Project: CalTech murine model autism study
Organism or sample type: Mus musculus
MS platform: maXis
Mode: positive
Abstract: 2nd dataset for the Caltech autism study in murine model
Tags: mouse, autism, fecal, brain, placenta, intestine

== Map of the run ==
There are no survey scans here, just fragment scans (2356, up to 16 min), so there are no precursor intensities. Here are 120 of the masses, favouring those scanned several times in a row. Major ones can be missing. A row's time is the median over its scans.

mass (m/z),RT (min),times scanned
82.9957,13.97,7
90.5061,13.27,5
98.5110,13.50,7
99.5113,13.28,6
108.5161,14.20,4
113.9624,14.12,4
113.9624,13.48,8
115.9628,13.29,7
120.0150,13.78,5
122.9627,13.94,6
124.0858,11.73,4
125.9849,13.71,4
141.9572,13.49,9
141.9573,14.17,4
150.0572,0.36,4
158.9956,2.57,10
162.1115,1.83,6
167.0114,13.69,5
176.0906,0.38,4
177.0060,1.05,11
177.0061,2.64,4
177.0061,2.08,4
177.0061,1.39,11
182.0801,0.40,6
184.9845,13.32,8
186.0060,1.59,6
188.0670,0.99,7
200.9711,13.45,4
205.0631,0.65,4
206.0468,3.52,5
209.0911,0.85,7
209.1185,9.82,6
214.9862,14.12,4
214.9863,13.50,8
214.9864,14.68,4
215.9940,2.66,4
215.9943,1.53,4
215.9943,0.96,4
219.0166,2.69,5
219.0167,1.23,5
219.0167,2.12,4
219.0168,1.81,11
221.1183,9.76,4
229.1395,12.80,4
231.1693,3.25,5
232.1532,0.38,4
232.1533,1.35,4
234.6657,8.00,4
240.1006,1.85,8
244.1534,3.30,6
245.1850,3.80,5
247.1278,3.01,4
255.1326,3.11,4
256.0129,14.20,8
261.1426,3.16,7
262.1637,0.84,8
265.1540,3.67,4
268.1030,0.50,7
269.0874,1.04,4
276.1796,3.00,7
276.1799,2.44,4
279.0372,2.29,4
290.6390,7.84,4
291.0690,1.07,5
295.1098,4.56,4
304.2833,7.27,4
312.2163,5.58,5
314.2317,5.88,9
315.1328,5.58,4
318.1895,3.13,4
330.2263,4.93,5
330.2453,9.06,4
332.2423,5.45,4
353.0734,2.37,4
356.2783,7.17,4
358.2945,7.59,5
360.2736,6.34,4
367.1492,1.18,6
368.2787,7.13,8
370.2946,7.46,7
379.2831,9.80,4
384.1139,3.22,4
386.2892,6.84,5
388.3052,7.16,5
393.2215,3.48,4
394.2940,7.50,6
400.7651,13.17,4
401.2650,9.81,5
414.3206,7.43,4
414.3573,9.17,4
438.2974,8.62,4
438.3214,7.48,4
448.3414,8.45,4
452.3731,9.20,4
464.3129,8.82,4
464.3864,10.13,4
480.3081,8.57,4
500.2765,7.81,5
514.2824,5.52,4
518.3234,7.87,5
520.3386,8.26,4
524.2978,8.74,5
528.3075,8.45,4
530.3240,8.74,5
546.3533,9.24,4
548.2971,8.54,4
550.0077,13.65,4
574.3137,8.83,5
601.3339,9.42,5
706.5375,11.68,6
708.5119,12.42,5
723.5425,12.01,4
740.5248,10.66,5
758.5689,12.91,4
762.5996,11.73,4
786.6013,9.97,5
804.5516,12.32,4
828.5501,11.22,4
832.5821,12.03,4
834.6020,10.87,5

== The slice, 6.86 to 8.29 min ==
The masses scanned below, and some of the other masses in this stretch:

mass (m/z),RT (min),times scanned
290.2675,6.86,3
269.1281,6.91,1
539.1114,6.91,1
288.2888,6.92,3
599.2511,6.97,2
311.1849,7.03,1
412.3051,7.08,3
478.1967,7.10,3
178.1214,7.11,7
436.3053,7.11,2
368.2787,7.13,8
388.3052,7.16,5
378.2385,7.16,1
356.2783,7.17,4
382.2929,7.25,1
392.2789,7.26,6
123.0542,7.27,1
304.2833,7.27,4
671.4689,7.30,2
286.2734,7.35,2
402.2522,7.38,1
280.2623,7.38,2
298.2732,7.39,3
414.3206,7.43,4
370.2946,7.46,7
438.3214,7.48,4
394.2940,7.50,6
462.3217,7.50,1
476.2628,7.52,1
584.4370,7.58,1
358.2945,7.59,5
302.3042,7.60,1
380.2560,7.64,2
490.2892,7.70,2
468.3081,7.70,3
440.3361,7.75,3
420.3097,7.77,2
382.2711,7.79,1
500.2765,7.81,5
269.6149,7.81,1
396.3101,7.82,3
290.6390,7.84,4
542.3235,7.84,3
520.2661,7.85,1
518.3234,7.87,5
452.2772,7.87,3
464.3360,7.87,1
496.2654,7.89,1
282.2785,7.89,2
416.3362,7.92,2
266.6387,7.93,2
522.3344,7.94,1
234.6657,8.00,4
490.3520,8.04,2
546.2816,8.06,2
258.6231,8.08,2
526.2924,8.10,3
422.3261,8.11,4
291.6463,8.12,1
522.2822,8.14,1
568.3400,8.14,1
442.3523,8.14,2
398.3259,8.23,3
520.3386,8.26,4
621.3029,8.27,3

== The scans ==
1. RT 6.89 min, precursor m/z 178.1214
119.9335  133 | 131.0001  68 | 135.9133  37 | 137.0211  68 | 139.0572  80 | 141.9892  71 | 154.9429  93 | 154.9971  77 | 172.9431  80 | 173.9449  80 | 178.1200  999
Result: Best ion formula, uncertain: C11H16NO+. A better scan would help confirm this.

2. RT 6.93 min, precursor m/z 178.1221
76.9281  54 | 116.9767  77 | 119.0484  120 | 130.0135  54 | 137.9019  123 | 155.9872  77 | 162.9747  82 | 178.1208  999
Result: Best ion formula, uncertain: C11H16NO+.

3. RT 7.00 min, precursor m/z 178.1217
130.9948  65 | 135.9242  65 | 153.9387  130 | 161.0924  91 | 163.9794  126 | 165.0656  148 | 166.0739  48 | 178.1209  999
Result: Best ion formula, uncertain: C11H16NO+.

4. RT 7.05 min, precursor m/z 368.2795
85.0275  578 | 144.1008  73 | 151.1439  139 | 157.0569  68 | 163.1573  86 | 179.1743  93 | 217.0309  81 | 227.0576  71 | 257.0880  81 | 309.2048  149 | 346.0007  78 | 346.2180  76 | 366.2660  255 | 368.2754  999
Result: [M+H]+ of CAR 14:2, C21H37NO4 (rule-based lipid annotation).

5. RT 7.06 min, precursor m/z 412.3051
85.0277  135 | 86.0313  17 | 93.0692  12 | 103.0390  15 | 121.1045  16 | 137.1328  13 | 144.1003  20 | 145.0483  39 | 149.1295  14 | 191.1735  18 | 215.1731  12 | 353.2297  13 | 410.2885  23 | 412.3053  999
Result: CAR 16:2;O, C23H41NO5, [M+H]+; acylcarnitine by its class-specific fragments. The places of the oxygens and of any double bond are not determined.

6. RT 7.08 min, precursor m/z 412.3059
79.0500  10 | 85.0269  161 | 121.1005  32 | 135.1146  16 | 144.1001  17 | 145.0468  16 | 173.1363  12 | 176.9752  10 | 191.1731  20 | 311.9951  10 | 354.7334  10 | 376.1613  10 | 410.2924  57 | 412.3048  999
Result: [M+H]+ of CAR 16:2;O, C23H41NO5 (rule-based lipid annotation).

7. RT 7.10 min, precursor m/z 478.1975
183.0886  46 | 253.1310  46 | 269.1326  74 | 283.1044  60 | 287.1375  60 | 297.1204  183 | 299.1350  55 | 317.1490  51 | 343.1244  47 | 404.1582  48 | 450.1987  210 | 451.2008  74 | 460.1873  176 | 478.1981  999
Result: Ranked ion formulas (unconfirmed): C21H33N3NaO6S+, score 0.14. Precursor loses H2O to 460.1873.

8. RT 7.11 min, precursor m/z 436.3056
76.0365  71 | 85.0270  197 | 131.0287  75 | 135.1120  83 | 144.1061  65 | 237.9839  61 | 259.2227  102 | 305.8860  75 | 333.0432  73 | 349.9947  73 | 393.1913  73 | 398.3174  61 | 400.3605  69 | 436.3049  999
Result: Best ion formula, uncertain: C25H42NO5+.

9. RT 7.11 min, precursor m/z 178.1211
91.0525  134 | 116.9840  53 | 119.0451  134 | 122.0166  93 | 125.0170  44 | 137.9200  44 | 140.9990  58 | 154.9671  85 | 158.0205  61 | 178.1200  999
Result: Composition C11H16NO+; not identified further. A better scan would help confirm this.

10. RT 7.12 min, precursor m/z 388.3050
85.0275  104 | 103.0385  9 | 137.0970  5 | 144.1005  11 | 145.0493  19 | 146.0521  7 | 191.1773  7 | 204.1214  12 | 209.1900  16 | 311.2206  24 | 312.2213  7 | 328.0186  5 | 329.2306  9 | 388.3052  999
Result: Level 3: CAR 14:0;O | C21H41NO5 | [M+H]+.

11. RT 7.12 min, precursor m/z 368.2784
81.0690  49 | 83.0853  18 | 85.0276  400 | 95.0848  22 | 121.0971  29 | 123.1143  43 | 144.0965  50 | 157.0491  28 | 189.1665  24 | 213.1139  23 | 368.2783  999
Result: Composition C21H38NO4+; not identified further. A better scan would help confirm this. (p = 0.93)

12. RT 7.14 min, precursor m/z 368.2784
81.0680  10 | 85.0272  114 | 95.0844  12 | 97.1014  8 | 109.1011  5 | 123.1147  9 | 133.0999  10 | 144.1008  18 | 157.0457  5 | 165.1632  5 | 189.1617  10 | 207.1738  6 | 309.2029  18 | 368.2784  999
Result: Lipid: CAR 14:2 (C21H37NO4, [M+H]+). Double-bond position and branching are not determined.

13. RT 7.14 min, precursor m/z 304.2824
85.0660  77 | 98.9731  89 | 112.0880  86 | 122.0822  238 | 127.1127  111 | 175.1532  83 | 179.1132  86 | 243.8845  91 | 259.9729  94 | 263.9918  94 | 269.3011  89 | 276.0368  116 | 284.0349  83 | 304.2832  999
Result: Best ion formula, uncertain: C17H38NO3+. A better scan would help confirm this.

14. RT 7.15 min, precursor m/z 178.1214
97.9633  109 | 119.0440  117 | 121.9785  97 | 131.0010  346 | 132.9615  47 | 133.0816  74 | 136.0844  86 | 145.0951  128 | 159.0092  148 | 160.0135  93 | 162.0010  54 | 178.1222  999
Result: Composition C11H16NO+; not identified further. A better scan would help confirm this.

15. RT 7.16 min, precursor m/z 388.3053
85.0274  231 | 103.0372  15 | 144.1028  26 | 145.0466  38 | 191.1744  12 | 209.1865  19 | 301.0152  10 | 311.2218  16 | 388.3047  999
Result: Best ion formula, uncertain: C21H42NO5+. A better scan would help confirm this. (p = 0.80)

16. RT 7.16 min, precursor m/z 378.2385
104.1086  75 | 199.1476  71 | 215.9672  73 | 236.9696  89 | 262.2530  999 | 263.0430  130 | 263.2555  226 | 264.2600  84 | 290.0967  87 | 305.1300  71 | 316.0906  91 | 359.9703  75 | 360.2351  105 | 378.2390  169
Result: Best ion formula, uncertain: C18H37NO5P+. Much of the strong signal is not assigned to this ion.

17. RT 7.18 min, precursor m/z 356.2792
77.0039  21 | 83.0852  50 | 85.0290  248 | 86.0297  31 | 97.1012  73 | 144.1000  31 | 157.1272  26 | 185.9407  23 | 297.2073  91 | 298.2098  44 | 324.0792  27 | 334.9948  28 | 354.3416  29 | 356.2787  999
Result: Composition C20H38NO4+; not identified further.

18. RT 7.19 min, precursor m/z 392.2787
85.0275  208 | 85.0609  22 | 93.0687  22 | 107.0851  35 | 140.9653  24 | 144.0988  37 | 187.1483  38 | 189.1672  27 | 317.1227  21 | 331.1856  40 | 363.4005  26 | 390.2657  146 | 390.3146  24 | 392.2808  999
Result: Fragments with one fitting formula: 107.0851 C8H11+, 93.0687 C7H9+, 85.0275 C4H5O2+.

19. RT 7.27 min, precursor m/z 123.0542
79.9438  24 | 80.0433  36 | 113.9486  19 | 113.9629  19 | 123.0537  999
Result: Best ion formula, uncertain: C6H7N2O+. A better scan would help confirm this.

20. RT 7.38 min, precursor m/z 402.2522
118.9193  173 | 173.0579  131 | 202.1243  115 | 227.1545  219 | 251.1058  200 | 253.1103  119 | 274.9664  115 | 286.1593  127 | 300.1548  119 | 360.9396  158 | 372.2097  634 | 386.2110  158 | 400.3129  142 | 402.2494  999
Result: Unknown.

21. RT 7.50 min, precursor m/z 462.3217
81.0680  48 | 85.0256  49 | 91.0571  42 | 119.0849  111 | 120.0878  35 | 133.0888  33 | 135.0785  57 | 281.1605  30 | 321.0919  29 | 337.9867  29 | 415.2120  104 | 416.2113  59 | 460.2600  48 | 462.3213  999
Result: Best ion formula, uncertain: C27H44NO5+. A better scan would help confirm this.

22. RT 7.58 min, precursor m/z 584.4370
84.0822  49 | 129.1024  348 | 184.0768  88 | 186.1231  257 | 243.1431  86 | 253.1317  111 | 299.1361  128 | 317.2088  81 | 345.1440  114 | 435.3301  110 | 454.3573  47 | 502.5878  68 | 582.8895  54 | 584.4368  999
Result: Composition C30H58N5O6+; not identified further. A better scan would help confirm this.

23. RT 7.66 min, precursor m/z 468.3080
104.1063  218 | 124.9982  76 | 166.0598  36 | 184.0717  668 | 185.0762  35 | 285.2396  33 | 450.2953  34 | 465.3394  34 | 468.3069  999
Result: Fragments are those of a lysophosphatidylcholine. Mass fits LPC 14:0, C22H46NO7P, as [M+H]+.

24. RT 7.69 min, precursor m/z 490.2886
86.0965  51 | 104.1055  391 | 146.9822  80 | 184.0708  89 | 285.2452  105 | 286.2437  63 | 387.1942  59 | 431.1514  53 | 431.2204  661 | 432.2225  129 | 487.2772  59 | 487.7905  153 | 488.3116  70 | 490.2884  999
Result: Comes out with scan 23, and the two masses fit one molecule, C22H46NO7P, as [M+H]+ there and [M+Na]+ here. That would make the ion C22H46NNaO7P+.

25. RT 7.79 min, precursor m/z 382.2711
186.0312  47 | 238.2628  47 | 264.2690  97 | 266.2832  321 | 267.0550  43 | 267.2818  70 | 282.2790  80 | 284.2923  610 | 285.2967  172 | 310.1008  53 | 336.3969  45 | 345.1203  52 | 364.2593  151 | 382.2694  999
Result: A weak lead: SPBP 18:0;O2, C18H40NO5P, [M+H]+. (p = 0.58)

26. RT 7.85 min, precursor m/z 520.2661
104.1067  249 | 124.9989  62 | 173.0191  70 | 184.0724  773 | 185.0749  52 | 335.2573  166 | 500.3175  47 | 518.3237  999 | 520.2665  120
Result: Composition C24H43NO9P+; not identified further. (p = 0.95)

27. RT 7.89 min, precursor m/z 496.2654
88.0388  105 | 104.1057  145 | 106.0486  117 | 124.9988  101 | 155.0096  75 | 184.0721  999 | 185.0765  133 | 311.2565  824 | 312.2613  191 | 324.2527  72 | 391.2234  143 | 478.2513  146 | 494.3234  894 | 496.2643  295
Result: A weak lead: LPS 16:1, C22H42NO9P, [M+H]+. (p = 0.51)

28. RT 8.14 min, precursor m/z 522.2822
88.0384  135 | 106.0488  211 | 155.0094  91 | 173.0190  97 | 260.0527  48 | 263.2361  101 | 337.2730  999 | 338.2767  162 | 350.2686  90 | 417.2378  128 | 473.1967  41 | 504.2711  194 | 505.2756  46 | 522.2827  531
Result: Probably LPS 18:2, C24H44NO9P, as [M+H]+. (p = 0.80)

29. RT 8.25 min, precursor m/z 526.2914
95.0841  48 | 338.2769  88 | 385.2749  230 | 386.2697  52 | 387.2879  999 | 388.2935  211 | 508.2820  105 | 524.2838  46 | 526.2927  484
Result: Probably LPE 22:6, C27H44NO7P, as [M+H]+. (p = 0.75)

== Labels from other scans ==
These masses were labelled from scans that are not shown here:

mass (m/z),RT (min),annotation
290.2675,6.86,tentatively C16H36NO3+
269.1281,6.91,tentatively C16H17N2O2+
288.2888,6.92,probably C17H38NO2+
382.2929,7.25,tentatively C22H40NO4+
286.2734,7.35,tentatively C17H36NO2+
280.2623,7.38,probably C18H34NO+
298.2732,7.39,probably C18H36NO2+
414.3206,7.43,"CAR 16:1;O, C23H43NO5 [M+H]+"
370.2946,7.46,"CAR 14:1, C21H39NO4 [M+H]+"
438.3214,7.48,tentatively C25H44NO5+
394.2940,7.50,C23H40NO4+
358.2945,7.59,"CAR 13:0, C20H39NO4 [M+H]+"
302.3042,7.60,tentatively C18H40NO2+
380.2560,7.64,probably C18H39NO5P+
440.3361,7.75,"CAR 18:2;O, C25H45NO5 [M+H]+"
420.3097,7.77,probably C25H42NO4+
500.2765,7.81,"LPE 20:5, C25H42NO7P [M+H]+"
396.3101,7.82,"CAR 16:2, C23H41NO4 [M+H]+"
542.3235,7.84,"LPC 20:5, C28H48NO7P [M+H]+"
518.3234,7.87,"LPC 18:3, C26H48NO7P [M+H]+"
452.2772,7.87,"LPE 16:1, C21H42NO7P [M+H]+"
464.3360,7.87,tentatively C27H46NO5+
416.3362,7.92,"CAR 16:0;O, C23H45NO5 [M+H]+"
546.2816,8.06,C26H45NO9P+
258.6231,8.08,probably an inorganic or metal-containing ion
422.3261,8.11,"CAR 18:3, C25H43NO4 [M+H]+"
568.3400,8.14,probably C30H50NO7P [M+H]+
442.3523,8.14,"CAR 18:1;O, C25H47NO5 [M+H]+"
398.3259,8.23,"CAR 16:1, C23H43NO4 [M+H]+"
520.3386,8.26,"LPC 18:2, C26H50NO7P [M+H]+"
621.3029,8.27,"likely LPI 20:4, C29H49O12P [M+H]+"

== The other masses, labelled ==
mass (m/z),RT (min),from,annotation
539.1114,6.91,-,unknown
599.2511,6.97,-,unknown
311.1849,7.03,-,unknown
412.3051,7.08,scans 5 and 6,"CAR 16:2;O, C23H41NO5 [M+H]+"
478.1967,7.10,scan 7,unknown
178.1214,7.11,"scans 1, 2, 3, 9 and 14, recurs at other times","tentatively C11H16NO+ (perhaps background, or a peak's tail)"
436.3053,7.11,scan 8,tentatively C25H42NO5+
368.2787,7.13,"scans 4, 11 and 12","CAR 14:2, C21H37NO4 [M+H]+"
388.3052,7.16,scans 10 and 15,"CAR 14:0;O, C21H41NO5 [M+H]+"
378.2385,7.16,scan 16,tentatively C18H37NO5P+ (the spectrum may be mixed)
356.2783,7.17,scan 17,probably C20H38NO4+
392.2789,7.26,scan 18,unknown
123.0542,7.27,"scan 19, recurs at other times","tentatively C6H7N2O+ (perhaps background, or a peak's tail)"
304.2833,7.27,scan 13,tentatively C17H38NO3+
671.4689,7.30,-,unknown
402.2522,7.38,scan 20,unknown
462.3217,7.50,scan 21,tentatively C27H44NO5+
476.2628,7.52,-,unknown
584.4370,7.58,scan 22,probably C30H58N5O6+
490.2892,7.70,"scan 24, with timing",probably [M+Na]+ of the molecule that gives 468.3081 (LPC 14:0)
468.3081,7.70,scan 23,"LPC 14:0, C22H46NO7P [M+H]+"
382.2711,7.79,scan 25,"tentatively SPBP 18:0;O2, C18H40NO5P [M+H]+"
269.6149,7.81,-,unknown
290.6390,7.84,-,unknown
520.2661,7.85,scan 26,C24H43NO9P+
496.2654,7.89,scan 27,"tentatively LPS 16:1, C22H42NO9P [M+H]+"
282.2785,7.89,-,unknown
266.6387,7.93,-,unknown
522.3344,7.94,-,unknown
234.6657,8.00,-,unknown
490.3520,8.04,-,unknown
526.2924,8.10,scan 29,"likely LPE 22:6, C27H44NO7P [M+H]+"
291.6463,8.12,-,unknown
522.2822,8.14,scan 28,"likely LPS 18:2, C24H44NO9P [M+H]+"

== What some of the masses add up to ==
- At 7.70 min, 2 masses probably come from one molecule, LPC 14:0 (C22H46NO7P): 468.3081 [M+H]+ and 490.2892 [M+Na]+.